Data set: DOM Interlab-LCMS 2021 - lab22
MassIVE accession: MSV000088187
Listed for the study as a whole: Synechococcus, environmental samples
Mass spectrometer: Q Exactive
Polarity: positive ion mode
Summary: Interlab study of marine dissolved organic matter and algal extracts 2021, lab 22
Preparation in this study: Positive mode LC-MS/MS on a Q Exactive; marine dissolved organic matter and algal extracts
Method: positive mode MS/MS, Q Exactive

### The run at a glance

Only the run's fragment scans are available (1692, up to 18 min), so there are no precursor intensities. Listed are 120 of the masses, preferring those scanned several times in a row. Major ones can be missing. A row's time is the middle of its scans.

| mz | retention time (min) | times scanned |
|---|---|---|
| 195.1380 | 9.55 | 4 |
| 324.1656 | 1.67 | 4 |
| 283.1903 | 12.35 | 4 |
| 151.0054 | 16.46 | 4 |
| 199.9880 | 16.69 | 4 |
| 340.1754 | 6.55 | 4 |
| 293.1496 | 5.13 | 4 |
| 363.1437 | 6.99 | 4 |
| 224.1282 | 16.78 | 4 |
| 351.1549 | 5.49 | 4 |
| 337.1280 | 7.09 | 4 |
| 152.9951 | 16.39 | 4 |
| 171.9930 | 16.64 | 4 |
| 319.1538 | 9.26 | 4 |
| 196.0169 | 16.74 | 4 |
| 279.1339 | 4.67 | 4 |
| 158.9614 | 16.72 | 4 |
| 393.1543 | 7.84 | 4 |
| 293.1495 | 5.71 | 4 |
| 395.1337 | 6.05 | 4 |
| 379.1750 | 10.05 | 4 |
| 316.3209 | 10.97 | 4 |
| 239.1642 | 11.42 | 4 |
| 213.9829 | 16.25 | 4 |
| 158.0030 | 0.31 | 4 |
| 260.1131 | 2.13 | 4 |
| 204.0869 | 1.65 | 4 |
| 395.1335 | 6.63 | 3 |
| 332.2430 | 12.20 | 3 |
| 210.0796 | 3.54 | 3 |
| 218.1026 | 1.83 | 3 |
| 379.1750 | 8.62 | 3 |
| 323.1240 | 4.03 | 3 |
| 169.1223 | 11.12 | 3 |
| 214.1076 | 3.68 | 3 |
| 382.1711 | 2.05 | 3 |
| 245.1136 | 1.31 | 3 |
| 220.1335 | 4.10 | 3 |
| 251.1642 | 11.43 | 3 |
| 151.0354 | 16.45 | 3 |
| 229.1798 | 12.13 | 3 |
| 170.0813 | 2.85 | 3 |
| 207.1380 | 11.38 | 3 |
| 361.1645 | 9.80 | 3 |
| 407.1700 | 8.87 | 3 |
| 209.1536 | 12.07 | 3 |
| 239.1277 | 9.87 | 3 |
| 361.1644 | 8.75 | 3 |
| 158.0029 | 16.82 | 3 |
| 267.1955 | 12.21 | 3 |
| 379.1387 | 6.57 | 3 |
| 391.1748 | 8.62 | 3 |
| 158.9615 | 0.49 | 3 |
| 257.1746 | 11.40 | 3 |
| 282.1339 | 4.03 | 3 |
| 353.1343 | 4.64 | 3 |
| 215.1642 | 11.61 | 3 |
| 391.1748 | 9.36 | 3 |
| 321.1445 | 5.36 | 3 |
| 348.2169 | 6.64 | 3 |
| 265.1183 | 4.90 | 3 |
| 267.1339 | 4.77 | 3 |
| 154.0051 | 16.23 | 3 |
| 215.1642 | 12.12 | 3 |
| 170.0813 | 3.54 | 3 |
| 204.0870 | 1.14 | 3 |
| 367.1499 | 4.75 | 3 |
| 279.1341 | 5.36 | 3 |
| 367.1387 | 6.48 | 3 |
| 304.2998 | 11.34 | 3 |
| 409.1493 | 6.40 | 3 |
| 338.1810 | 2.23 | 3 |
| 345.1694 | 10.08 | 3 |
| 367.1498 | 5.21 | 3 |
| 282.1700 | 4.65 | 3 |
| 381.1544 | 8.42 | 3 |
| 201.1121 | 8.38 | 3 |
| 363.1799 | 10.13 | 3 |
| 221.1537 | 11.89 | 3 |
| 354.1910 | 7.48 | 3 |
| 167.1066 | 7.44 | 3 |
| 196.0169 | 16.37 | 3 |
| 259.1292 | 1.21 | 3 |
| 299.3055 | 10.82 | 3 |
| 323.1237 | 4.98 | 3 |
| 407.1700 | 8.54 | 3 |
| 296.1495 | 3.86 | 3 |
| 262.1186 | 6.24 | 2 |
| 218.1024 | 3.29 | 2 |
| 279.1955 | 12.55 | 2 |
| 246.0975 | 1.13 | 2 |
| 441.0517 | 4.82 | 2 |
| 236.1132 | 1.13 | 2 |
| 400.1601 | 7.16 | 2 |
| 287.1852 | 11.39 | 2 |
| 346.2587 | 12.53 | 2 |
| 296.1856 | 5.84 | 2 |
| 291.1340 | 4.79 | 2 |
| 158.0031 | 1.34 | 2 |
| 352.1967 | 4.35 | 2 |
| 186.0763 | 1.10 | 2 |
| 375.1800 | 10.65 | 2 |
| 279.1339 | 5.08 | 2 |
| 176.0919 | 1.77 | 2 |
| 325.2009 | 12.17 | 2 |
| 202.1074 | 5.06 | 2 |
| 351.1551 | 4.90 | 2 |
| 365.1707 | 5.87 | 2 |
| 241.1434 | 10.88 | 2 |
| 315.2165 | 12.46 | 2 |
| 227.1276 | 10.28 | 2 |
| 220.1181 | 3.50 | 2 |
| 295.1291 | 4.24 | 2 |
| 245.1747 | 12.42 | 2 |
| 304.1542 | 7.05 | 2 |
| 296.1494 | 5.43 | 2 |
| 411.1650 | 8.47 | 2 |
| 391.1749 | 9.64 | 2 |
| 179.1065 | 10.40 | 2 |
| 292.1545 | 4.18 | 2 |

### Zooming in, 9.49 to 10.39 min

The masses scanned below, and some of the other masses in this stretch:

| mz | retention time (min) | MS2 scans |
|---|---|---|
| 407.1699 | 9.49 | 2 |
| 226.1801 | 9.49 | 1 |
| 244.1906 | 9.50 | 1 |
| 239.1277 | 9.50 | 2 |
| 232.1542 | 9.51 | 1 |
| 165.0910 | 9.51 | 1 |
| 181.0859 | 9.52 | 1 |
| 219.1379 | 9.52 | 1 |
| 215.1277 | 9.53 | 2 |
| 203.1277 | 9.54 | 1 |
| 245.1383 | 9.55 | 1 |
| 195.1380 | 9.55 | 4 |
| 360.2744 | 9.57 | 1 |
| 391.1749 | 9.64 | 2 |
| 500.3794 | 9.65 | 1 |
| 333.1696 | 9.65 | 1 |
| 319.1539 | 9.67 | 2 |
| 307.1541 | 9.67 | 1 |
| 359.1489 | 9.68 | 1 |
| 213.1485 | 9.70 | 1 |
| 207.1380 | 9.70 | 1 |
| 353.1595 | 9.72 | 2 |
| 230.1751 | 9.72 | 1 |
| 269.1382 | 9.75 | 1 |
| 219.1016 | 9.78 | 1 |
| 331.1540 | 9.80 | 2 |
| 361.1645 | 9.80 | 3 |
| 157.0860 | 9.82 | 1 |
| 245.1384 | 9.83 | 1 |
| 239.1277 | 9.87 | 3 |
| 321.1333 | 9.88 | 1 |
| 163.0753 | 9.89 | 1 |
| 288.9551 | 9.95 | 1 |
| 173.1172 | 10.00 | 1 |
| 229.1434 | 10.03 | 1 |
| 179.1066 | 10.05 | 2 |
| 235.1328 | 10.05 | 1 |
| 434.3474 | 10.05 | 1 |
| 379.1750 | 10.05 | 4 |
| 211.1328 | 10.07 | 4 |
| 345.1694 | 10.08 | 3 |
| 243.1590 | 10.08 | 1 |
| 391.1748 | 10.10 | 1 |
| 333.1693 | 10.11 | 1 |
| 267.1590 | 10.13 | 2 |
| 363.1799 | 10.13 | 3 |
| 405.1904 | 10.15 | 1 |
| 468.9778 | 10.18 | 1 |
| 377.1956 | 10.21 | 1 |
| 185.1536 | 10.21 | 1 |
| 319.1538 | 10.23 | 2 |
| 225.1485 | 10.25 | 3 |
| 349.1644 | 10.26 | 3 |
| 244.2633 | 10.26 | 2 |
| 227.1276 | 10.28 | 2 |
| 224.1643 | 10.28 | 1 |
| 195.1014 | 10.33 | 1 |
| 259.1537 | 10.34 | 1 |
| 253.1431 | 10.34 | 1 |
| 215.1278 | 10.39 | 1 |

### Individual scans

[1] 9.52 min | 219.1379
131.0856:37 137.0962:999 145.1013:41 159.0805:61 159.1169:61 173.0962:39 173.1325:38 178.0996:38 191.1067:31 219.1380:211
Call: Composition C14H19O2+; not identified further. Confidence 1.00.
Annotated peaks: 137.0962: C9H13O+ (loss of C5H6O); 145.1013: C11H13+ (loss of C3H6O2); 159.0805: C11H11O+ (loss of C3H8O); 159.1169: C12H15+ (loss of C2H4O2); 219.1380: C14H19O2+ precursor

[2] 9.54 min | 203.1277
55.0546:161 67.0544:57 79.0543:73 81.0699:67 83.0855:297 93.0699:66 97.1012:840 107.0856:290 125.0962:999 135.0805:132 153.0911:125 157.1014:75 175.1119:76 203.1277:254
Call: [M+H]+ of C10H18O4; a weak lead is COC(=O)CCCCCCCC(=O)O or something close to it. Confidence 0.51.
Possible structures for C10H18O4 [M+H]+ (probability): COC(=O)CCCCCCCC(=O)O, p=38%; Sebacic acid, O=C(O)CCCCCCCCC(=O)O, p=9%; not listed, p=53%
Annotated peaks: 55.0546: C4H7+; 67.0544: C5H7+; 79.0543: C6H7+; 81.0699: C6H9+; 83.0855: C6H11+; 93.0699: C7H9+; 97.1012: C7H13+; 107.0856: C8H11+; 125.0962: C8H13O+ (loss of C2H6O3); 135.0805: C9H11O+; 153.0911: C9H13O2+; 203.1277: C10H19O4+ precursor

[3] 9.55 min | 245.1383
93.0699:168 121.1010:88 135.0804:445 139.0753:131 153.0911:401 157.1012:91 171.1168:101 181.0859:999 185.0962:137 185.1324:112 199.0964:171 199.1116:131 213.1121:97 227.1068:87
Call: Likely formula C12H20O5 ([M+H]+, ion C12H21O5+). Confidence 0.93.
Annotated peaks: 93.0699: C7H9+; 121.1010: C9H13+; 135.0804: C9H11O+; 139.0753: C8H11O2+; 153.0911: C9H13O2+ (loss of C3H8O3); 181.0859: C10H13O3+; 199.0964: C10H15O4+ (loss of C2H6O); 213.1121: C11H17O4+ (loss of CH4O)

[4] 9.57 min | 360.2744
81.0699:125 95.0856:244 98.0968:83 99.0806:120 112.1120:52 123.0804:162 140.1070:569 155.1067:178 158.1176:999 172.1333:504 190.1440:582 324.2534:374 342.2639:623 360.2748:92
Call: Likely formula C19H37NO5 ([M+H]+, ion C19H38NO5+). Confidence 0.98.
Annotated peaks: 81.0699: C6H9+; 95.0856: C7H11+; 98.0968: C6H12N+; 99.0806: C6H11O+; 112.1120: C7H14N+; 123.0804: C8H11O+; 140.1070: C8H14NO+; 155.1067: C9H15O2+; 158.1176: C8H16NO2+; 172.1333: C9H18NO2+; 190.1440: C9H20NO3+; 324.2534: C19H34NO3+ (loss of 2 H2O); 342.2639: C19H36NO4+ (loss of H2O); 360.2748: C19H38NO5+ precursor

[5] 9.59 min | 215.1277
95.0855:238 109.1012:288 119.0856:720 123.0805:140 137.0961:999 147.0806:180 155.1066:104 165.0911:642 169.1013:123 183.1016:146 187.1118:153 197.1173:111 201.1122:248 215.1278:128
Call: Composition C11H19O4+; not identified further. Confidence 1.00.
Annotated peaks: 95.0855: C7H11+; 109.1012: C8H13+; 119.0856: C9H11+; 123.0805: C8H11O+ (loss of C3H8O3); 137.0961: C9H13O+ (loss of C2H6O3); 147.0806: C10H11O+; 155.1066: C9H15O2+ (loss of C2H4O2); 165.0911: C10H13O2+; 183.1016: C10H15O3+ (loss of CH4O); 197.1173: C11H17O3+ (loss of H2O); 201.1122: C10H17O4+ (loss of CH2); 215.1278: C11H19O4+ precursor

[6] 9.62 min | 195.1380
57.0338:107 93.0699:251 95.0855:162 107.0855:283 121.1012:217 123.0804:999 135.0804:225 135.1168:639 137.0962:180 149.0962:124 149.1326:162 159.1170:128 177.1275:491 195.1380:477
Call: Composition C12H19O2+; not identified further. Confidence 1.00.
Annotated peaks: 57.0338: C3H5O+; 93.0699: C7H9+; 95.0855: C7H11+; 107.0855: C8H11+ (loss of C4H8O2); 121.1012: C9H13+ (loss of C3H6O2); 123.0804: C8H11O+ (loss of C4H8O); 135.0804: C9H11O+ (loss of C3H8O); 135.1168: C10H15+ (loss of C2H4O2); 137.0962: C9H13O+ (loss of C3H6O); 149.0962: C10H13O+ (loss of C2H6O); 149.1326: C11H17+ (loss of CH2O2); 159.1170: C12H15+ (loss of 2 H2O); 177.1275: C12H17O+ (loss of H2O); 195.1380: C12H19O2+ precursor

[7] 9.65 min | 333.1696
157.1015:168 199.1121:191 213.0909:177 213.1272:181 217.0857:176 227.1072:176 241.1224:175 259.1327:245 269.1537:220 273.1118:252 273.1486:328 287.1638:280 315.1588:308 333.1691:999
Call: Composition C19H25O5+; not identified further. Confidence 1.00.
Annotated peaks: 157.1015: C12H13+; 199.1121: C14H15O+; 213.0909: C14H13O2+; 213.1272: C15H17O+; 217.0857: C13H13O3+; 227.1072: C15H15O2+; 241.1224: C16H17O2+ (loss of C3H8O3); 259.1327: C16H19O3+ (loss of C3H6O2); 269.1537: C18H21O2+ (loss of CH2O2 + H2O); 273.1118: C16H17O4+ (loss of C3H8O); 273.1486: C17H21O3+ (loss of C2H4O2); 287.1638: C18H23O3+ (loss of CH2O2); 315.1588: C19H23O4+ (loss of H2O); 333.1691: C19H25O5+ precursor

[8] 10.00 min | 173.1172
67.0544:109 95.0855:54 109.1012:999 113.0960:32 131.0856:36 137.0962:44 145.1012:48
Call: Composition C9H17O3+; not identified further. Confidence 1.00.
Annotated peaks: 67.0544: C5H7+; 95.0855: C7H11+ (loss of C2H6O3); 109.1012: C8H13+ (loss of CH2O2 + H2O); 137.0962: C9H13O+ (loss of 2 H2O)

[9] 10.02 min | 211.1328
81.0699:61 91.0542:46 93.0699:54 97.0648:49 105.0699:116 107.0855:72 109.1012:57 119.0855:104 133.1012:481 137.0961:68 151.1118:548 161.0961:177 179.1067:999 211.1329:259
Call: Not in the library, but it fragments like Methyl jasmonate (CCC=CCC1C(=O)CCC1CC(=O)OC) offset by -14.0157 = -CH2. 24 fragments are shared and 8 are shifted. Formula C12H18O3, [M+H]+. Reads as one CH2 fewer (demethylated form or lower homolog). Treat the relationship as a lead only.
Annotated peaks: 81.0699: C6H9+; 91.0542: C7H7+; 93.0699: C7H9+; 97.0648: C6H9O+; 105.0699: C8H9+; 107.0855: C8H11+; 109.1012: C8H13+; 119.0855: C9H11+ (loss of C3H8O3); 133.1012: C10H13+ (loss of C2H6O3); 137.0961: C9H13O+ (loss of C3H6O2); 151.1118: C10H15O+ (loss of C2H4O2); 161.0961: C11H13O+; 179.1067: C11H15O2+ (loss of CH4O); 211.1329: C12H19O3+ precursor

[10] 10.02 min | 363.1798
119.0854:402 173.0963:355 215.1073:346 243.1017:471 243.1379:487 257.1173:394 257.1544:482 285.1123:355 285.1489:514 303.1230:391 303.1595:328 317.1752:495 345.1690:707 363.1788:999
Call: Likely formula C20H26O6 ([M+H]+, ion C20H27O6+). Confidence 0.83.
Annotated peaks: 119.0854: C9H11+; 173.0963: C12H13O+; 215.1073: C14H15O2+; 243.1017: C15H15O3+; 243.1379: C16H19O2+; 257.1173: C16H17O3+; 257.1544: C17H21O2+; 285.1123: C17H17O4+; 285.1489: C18H21O3+ (loss of C2H6O3); 303.1230: C17H19O5+ (loss of C3H8O); 303.1595: C18H23O4+ (loss of C2H4O2); 317.1752: C19H25O4+ (loss of CH2O2); 345.1690: C20H25O5+ (loss of H2O); 363.1788: C20H27O6+ precursor

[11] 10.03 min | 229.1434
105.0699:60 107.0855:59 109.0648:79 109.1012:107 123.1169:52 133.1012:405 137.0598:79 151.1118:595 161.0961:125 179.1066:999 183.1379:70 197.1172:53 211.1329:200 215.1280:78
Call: Likely formula C12H20O4 ([M+H]+, ion C12H21O4+). Confidence 0.97.
Annotated peaks: 105.0699: C8H9+; 107.0855: C8H11+; 109.0648: C7H9O+; 109.1012: C8H13+; 123.1169: C9H15+; 133.1012: C10H13+; 151.1118: C10H15O+ (loss of C2H6O3); 161.0961: C11H13O+; 179.1066: C11H15O2+; 183.1379: C11H19O2+ (loss of CH2O2); 197.1172: C11H17O3+ (loss of CH4O); 211.1329: C12H19O3+ (loss of H2O); 215.1280: C11H19O4+ (loss of CH2)

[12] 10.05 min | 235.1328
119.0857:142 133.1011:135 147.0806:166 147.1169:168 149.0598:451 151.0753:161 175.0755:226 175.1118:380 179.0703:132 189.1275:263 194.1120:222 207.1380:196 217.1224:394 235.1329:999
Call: Composition C14H19O3+; not identified further. Confidence 1.00.
Annotated peaks: 119.0857: C9H11+; 133.1011: C10H13+; 147.0806: C10H11O+ (loss of C4H8O2); 147.1169: C11H15+ (loss of C3H4O3); 149.0598: C9H9O2+ (loss of C5H10O); 151.0753: C9H11O2+ (loss of C5H8O); 175.0755: C11H11O2+ (loss of C3H8O); 175.1118: C12H15O+ (loss of C2H4O2); 179.0703: C10H11O3+ (loss of C4H8); 189.1275: C13H17O+ (loss of CH2O2); 207.1380: C13H19O2+ (loss of CO); 217.1224: C14H17O2+ (loss of H2O); 235.1329: C14H19O3+ precursor

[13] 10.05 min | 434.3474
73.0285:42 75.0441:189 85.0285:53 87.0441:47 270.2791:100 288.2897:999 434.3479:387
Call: Composition C23H48NO6+; not identified further. Confidence 0.96.
Annotated peaks: 73.0285: C3H5O2+; 75.0441: C3H7O2+; 85.0285: C4H5O2+; 87.0441: C4H7O2+; 270.2791: C17H36NO+; 288.2897: C17H38NO2+; 434.3479: C23H48NO6+ precursor

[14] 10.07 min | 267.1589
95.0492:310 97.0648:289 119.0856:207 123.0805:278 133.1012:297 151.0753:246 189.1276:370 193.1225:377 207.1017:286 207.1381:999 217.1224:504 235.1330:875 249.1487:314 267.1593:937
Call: Composition C15H23O4+; not identified further. Confidence 1.00.
Annotated peaks: 95.0492: C6H7O+; 97.0648: C6H9O+; 119.0856: C9H11+; 123.0805: C8H11O+; 133.1012: C10H13+; 151.0753: C9H11O2+; 189.1276: C13H17O+ (loss of C2H6O3); 193.1225: C12H17O2+ (loss of C3H6O2); 207.1017: C12H15O3+ (loss of C3H8O); 207.1381: C13H19O2+ (loss of C2H4O2); 217.1224: C14H17O2+; 235.1330: C14H19O3+ (loss of CH4O); 249.1487: C15H21O3+ (loss of H2O); 267.1593: C15H23O4+ precursor

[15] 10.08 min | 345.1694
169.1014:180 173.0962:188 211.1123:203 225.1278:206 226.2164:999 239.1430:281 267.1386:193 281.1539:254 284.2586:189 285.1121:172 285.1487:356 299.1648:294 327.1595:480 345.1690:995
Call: Elutes with scan 10, and together they fit one molecule, C20H26O6, as [M+H]+ there and [M+H-H2O]+ here. So this ion is probably C20H25O5+.
Annotated peaks: 169.1014: C13H13+; 173.0962: C12H13O+; 211.1123: C15H15O+; 225.1278: C16H17O+; 239.1430: C17H19O+; 267.1386: C18H19O2+ (loss of C2H6O3); 281.1539: C19H21O2+ (loss of CH2O2 + H2O); 285.1121: C17H17O4+ (loss of C3H8O); 285.1487: C18H21O3+ (loss of C2H4O2); 299.1648: C19H23O3+ (loss of CH2O2); 327.1595: C20H23O4+ (loss of H2O); 345.1690: C20H25O5+ precursor

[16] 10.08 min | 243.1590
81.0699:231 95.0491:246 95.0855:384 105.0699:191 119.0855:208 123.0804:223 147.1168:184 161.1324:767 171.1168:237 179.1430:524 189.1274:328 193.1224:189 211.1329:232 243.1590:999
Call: Composition C13H23O4+; not identified further. Confidence 1.00.
Annotated peaks: 81.0699: C6H9+; 95.0491: C6H7O+; 95.0855: C7H11+; 105.0699: C8H9+; 119.0855: C9H11+; 123.0804: C8H11O+; 147.1168: C11H15+; 161.1324: C12H17+; 171.1168: C13H15+; 179.1430: C12H19O+ (loss of CH2O2 + H2O); 189.1274: C13H17O+ (loss of 3 H2O); 193.1224: C12H17O2+; 211.1329: C12H19O3+ (loss of CH4O); 243.1590: C13H23O4+ precursor

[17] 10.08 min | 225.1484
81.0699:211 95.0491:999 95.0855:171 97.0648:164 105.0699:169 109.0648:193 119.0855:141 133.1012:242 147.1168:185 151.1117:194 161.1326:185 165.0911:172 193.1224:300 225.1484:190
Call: Likely formula C13H20O3 ([M+H]+, ion C13H21O3+). Confidence 0.79.
Annotated peaks: 81.0699: C6H9+; 95.0491: C6H7O+; 95.0855: C7H11+; 97.0648: C6H9O+; 105.0699: C8H9+; 109.0648: C7H9O+; 119.0855: C9H11+; 133.1012: C10H13+ (loss of C3H8O3); 147.1168: C11H15+ (loss of C2H6O3); 151.1117: C10H15O+ (loss of C3H6O2); 161.1326: C12H17+ (loss of CH2O2 + H2O); 165.0911: C10H13O2+ (loss of C3H8O); 193.1224: C12H17O2+ (loss of CH4O); 225.1484: C13H21O3+ precursor

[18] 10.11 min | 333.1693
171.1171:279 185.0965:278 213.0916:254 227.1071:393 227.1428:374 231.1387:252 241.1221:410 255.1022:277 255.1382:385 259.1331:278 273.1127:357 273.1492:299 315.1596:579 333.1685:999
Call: Composition C19H25O5+; not identified further. Confidence 1.00.
Annotated peaks: 171.1171: C13H15+; 185.0965: C13H13O+; 213.0916: C14H13O2+; 227.1071: C15H15O2+; 227.1428: C16H19O+; 231.1387: C15H19O2+; 241.1221: C16H17O2+ (loss of C3H8O3); 255.1022: C16H15O3+; 255.1382: C17H19O2+ (loss of C2H6O3); 259.1331: C16H19O3+ (loss of C3H6O2); 273.1127: C16H17O4+ (loss of C3H8O); 273.1492: C17H21O3+ (loss of C2H4O2); 315.1596: C19H23O4+ (loss of H2O); 333.1685: C19H25O5+ precursor

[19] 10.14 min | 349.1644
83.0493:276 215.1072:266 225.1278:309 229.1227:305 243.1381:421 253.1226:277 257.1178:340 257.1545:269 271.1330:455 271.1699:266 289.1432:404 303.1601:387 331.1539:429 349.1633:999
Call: Composition C19H25O6+; not identified further. Confidence 1.00.
Annotated peaks: 83.0493: C5H7O+; 215.1072: C14H15O2+; 225.1278: C16H17O+; 229.1227: C15H17O2+; 243.1381: C16H19O2+; 253.1226: C17H17O2+; 257.1178: C16H17O3+ (loss of C3H8O3); 257.1545: C17H21O2+ (loss of C2H4O4); 271.1330: C17H19O3+ (loss of C2H6O3); 271.1699: C18H23O2+ (loss of CH2O4); 289.1432: C17H21O4+ (loss of C2H4O2); 303.1601: C18H23O4+ (loss of CH2O2); 331.1539: C19H23O5+ (loss of H2O); 349.1633: C19H25O6+ precursor

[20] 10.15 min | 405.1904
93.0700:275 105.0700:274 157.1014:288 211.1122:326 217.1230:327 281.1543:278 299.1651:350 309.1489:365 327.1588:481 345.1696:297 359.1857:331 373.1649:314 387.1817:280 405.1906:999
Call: Likely formula C22H28O7 ([M+H]+, ion C22H29O7+). Confidence 0.83.
Annotated peaks: 93.0700: C7H9+; 105.0700: C8H9+; 157.1014: C12H13+; 211.1122: C15H15O+; 217.1230: C14H17O2+; 281.1543: C19H21O2+; 299.1651: C19H23O3+; 309.1489: C20H21O3+; 327.1588: C20H23O4+ (loss of C2H6O3); 345.1696: C20H25O5+ (loss of C2H4O2); 359.1857: C21H27O5+ (loss of CH2O2); 373.1649: C21H25O6+ (loss of CH4O); 387.1817: C22H27O6+ (loss of H2O); 405.1906: C22H29O7+ precursor

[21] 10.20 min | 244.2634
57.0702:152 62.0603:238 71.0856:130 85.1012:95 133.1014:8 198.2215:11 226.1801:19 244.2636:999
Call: Composition C15H34NO+; not identified further. Confidence 1.00.
Annotated peaks: 57.0702: C4H9+; 62.0603: C2H8NO+; 71.0856: C5H11+; 85.1012: C6H13+; 198.2215: C13H28N+ (loss of C2H6O); 244.2636: C15H34NO+ precursor

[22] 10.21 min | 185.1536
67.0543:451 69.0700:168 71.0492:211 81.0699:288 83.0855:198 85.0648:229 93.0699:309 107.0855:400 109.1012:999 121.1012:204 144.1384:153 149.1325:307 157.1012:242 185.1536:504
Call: Likely formula C11H20O2 ([M+H]+, ion C11H21O2+). Confidence 0.93.
Annotated peaks: 67.0543: C5H7+; 69.0700: C5H9+; 71.0492: C4H7O+; 81.0699: C6H9+; 83.0855: C6H11+; 85.0648: C5H9O+; 93.0699: C7H9+; 107.0855: C8H11+; 109.1012: C8H13+ (loss of C3H8O2); 121.1012: C9H13+; 149.1325: C11H17+ (loss of 2 H2O); 185.1536: C11H21O2+ precursor

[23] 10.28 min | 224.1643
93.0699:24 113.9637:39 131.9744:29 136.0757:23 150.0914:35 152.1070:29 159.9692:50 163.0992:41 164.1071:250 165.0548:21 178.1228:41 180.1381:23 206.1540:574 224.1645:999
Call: Likely formula C13H21NO2 ([M+H]+, ion C13H22NO2+). Confidence 0.86.
Annotated peaks: 93.0699: C7H9+; 136.0757: C8H10NO+ (loss of C5H12O); 150.0914: C9H12NO+ (loss of C4H10O); 152.1070: C9H14NO+ (loss of C4H8O); 164.1071: C10H14NO+ (loss of C3H8O); 178.1228: C11H16NO+ (loss of C2H6O); 180.1381: C11H18NO+ (loss of C2H4O); 206.1540: C13H20NO+ (loss of H2O); 224.1645: C13H22NO2+ precursor

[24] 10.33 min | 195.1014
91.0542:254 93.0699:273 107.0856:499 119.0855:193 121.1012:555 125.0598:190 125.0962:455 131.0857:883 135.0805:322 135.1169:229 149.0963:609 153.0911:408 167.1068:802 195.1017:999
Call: Composition C11H15O3+; not identified further. Confidence 1.00.
Annotated peaks: 91.0542: C7H7+; 93.0699: C7H9+; 107.0856: C8H11+ (loss of C3H4O3); 119.0855: C9H11+ (loss of C2H4O3); 121.1012: C9H13+ (loss of C2H2O3); 125.0598: C7H9O2+ (loss of C4H6O); 125.0962: C8H13O+ (loss of C3H2O2); 131.0857: C10H11+ (loss of CH2O2 + H2O); 135.0805: C9H11O+ (loss of C2H4O2); 149.0963: C10H13O+ (loss of CH2O2); 153.0911: C9H13O2+ (loss of C2H2O); 167.1068: C10H15O2+ (loss of CO); 195.1017: C11H15O3+ precursor

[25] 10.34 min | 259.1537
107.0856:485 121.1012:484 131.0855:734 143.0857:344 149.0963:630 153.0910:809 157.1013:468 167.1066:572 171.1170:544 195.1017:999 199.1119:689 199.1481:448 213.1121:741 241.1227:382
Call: Likely formula C13H22O5 ([M+H]+, ion C13H23O5+). Confidence 0.96.
Annotated peaks: 107.0856: C8H11+; 121.1012: C9H13+; 131.0855: C10H11+; 143.0857: C11H11+; 149.0963: C10H13O+; 153.0910: C9H13O2+; 157.1013: C12H13+; 167.1066: C10H15O2+ (loss of C3H8O3); 195.1017: C11H15O3+; 213.1121: C11H17O4+ (loss of C2H6O)

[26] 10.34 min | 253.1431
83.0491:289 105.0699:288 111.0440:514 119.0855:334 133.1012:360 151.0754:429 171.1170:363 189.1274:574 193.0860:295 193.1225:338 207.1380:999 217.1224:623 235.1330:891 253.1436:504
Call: Level 3: related to the [M+H]+ ion of 3a-hydroxy-3,5a,9-trimethyl-2H,3H,3aH,4H,5H,5aH,6H,7H,8H,9bH-naphtho[1,2-b]furan-2-one, CC1=C2C3OC(=O)C(C)C3(O)CCC2(C)CCC1, with +O -CH2 (+1.9793 Da). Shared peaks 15, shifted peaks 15. Formula C14H20O4, [M+H]+. The formula is firmer than the structure.
Annotated peaks: 83.0491: C5H7O+; 105.0699: C8H9+; 111.0440: C6H7O2+; 119.0855: C9H11+; 133.1012: C10H13+; 151.0754: C9H11O2+; 189.1274: C13H17O+ (loss of CH2O2 + H2O); 207.1380: C13H19O2+ (loss of CH2O2); 217.1224: C14H17O2+ (loss of 2 H2O); 235.1330: C14H19O3+ (loss of H2O); 253.1436: C14H21O4+ precursor

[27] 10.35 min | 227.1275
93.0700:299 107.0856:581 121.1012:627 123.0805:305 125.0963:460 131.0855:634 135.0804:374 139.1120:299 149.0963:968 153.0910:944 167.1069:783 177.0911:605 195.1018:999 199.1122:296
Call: Composition C12H19O4+; not identified further. Confidence 1.00.
Annotated peaks: 93.0700: C7H9+; 107.0856: C8H11+; 121.1012: C9H13+; 123.0805: C8H11O+; 125.0963: C8H13O+; 131.0855: C10H11+; 135.0804: C9H11O+ (loss of C3H8O3); 139.1120: C9H15O+ (loss of C3H4O3); 149.0963: C10H13O+ (loss of C2H6O3); 153.0910: C9H13O2+ (loss of C3H6O2); 167.1069: C10H15O2+ (loss of C2H4O2); 177.0911: C11H13O2+; 195.1018: C11H15O3+ (loss of CH4O)

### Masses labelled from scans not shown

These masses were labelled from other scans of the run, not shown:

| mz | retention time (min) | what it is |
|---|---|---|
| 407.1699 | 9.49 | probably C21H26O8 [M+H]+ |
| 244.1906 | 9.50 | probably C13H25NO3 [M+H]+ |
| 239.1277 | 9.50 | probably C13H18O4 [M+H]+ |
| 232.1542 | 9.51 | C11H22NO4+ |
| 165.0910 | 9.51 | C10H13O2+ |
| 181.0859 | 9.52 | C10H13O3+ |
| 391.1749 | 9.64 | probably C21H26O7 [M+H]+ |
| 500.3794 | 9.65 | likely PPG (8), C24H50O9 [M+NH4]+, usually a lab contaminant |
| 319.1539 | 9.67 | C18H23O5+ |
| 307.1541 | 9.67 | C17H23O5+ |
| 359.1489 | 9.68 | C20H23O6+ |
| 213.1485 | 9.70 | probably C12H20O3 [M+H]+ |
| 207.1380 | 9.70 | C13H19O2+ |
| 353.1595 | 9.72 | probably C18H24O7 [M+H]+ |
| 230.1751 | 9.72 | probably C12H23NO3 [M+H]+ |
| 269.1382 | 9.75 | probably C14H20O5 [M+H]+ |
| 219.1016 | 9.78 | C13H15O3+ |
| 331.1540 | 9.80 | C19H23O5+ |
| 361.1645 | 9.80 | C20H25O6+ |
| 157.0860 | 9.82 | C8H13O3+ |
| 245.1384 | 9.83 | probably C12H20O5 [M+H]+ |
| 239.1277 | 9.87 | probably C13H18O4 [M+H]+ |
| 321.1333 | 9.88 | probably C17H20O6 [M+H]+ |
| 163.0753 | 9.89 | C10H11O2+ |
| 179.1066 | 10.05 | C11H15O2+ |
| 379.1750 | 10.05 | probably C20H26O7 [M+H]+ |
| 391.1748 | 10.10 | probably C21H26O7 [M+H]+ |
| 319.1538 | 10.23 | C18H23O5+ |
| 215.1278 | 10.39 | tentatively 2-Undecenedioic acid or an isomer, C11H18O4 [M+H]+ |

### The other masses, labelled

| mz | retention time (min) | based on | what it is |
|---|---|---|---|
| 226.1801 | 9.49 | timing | probably [M+H-H2O]+ of the molecule that gives 244.1906 (C13H25NO3) |
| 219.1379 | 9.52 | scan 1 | C14H19O2+ |
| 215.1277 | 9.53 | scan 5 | C11H19O4+ |
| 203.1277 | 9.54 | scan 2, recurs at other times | tentatively COC(=O)CCCCCCCC(=O)O or an isomer, C10H18O4 [M+H]+ (perhaps background, or a peak's tail) |
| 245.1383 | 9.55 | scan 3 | probably C12H20O5 [M+H]+ |
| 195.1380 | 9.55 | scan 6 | C12H19O2+ |
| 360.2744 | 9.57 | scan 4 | probably C19H37NO5 [M+H]+ |
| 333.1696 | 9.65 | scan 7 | C19H25O5+ |
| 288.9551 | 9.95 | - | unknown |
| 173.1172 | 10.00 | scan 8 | C9H17O3+ |
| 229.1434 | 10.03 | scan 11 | probably C12H20O4 [M+H]+ |
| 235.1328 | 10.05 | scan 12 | C14H19O3+ |
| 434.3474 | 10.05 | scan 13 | C23H48NO6+ |
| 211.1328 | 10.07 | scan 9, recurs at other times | probably C12H18O3 [M+H]+ (perhaps background, or a peak's tail) |
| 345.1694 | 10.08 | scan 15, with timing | probably [M+H-H2O]+ of the molecule that gives 363.1799 (C20H26O6) |
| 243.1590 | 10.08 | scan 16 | C13H23O4+ |
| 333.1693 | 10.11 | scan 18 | C19H25O5+ |
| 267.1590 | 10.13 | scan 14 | C15H23O4+ |
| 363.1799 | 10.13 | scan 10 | probably C20H26O6 [M+H]+ |
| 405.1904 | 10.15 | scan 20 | probably C22H28O7 [M+H]+ |
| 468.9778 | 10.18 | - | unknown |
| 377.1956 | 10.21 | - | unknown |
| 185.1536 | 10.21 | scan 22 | probably C11H20O2 [M+H]+ |
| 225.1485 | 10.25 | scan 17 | probably C13H20O3 [M+H]+ |
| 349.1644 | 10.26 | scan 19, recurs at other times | C19H25O6+ (perhaps background, or a peak's tail) |
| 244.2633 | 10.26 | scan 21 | C15H34NO+ |
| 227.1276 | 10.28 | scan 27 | C12H19O4+ |
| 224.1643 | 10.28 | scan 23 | probably C13H21NO2 [M+H]+ |
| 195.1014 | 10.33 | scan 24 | C11H15O3+ |
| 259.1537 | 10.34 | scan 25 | probably C13H22O5 [M+H]+ |
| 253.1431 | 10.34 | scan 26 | probably C14H20O4 [M+H]+ |

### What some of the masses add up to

- At 9.50 min, 2 masses probably come from one molecule, C13H25NO3: 244.1906 [M+H]+ and 226.1801 [M+H-H2O]+.
- At 10.13 min, 2 masses probably come from one molecule, C20H26O6: 363.1799 [M+H]+ and 345.1694 [M+H-H2O]+.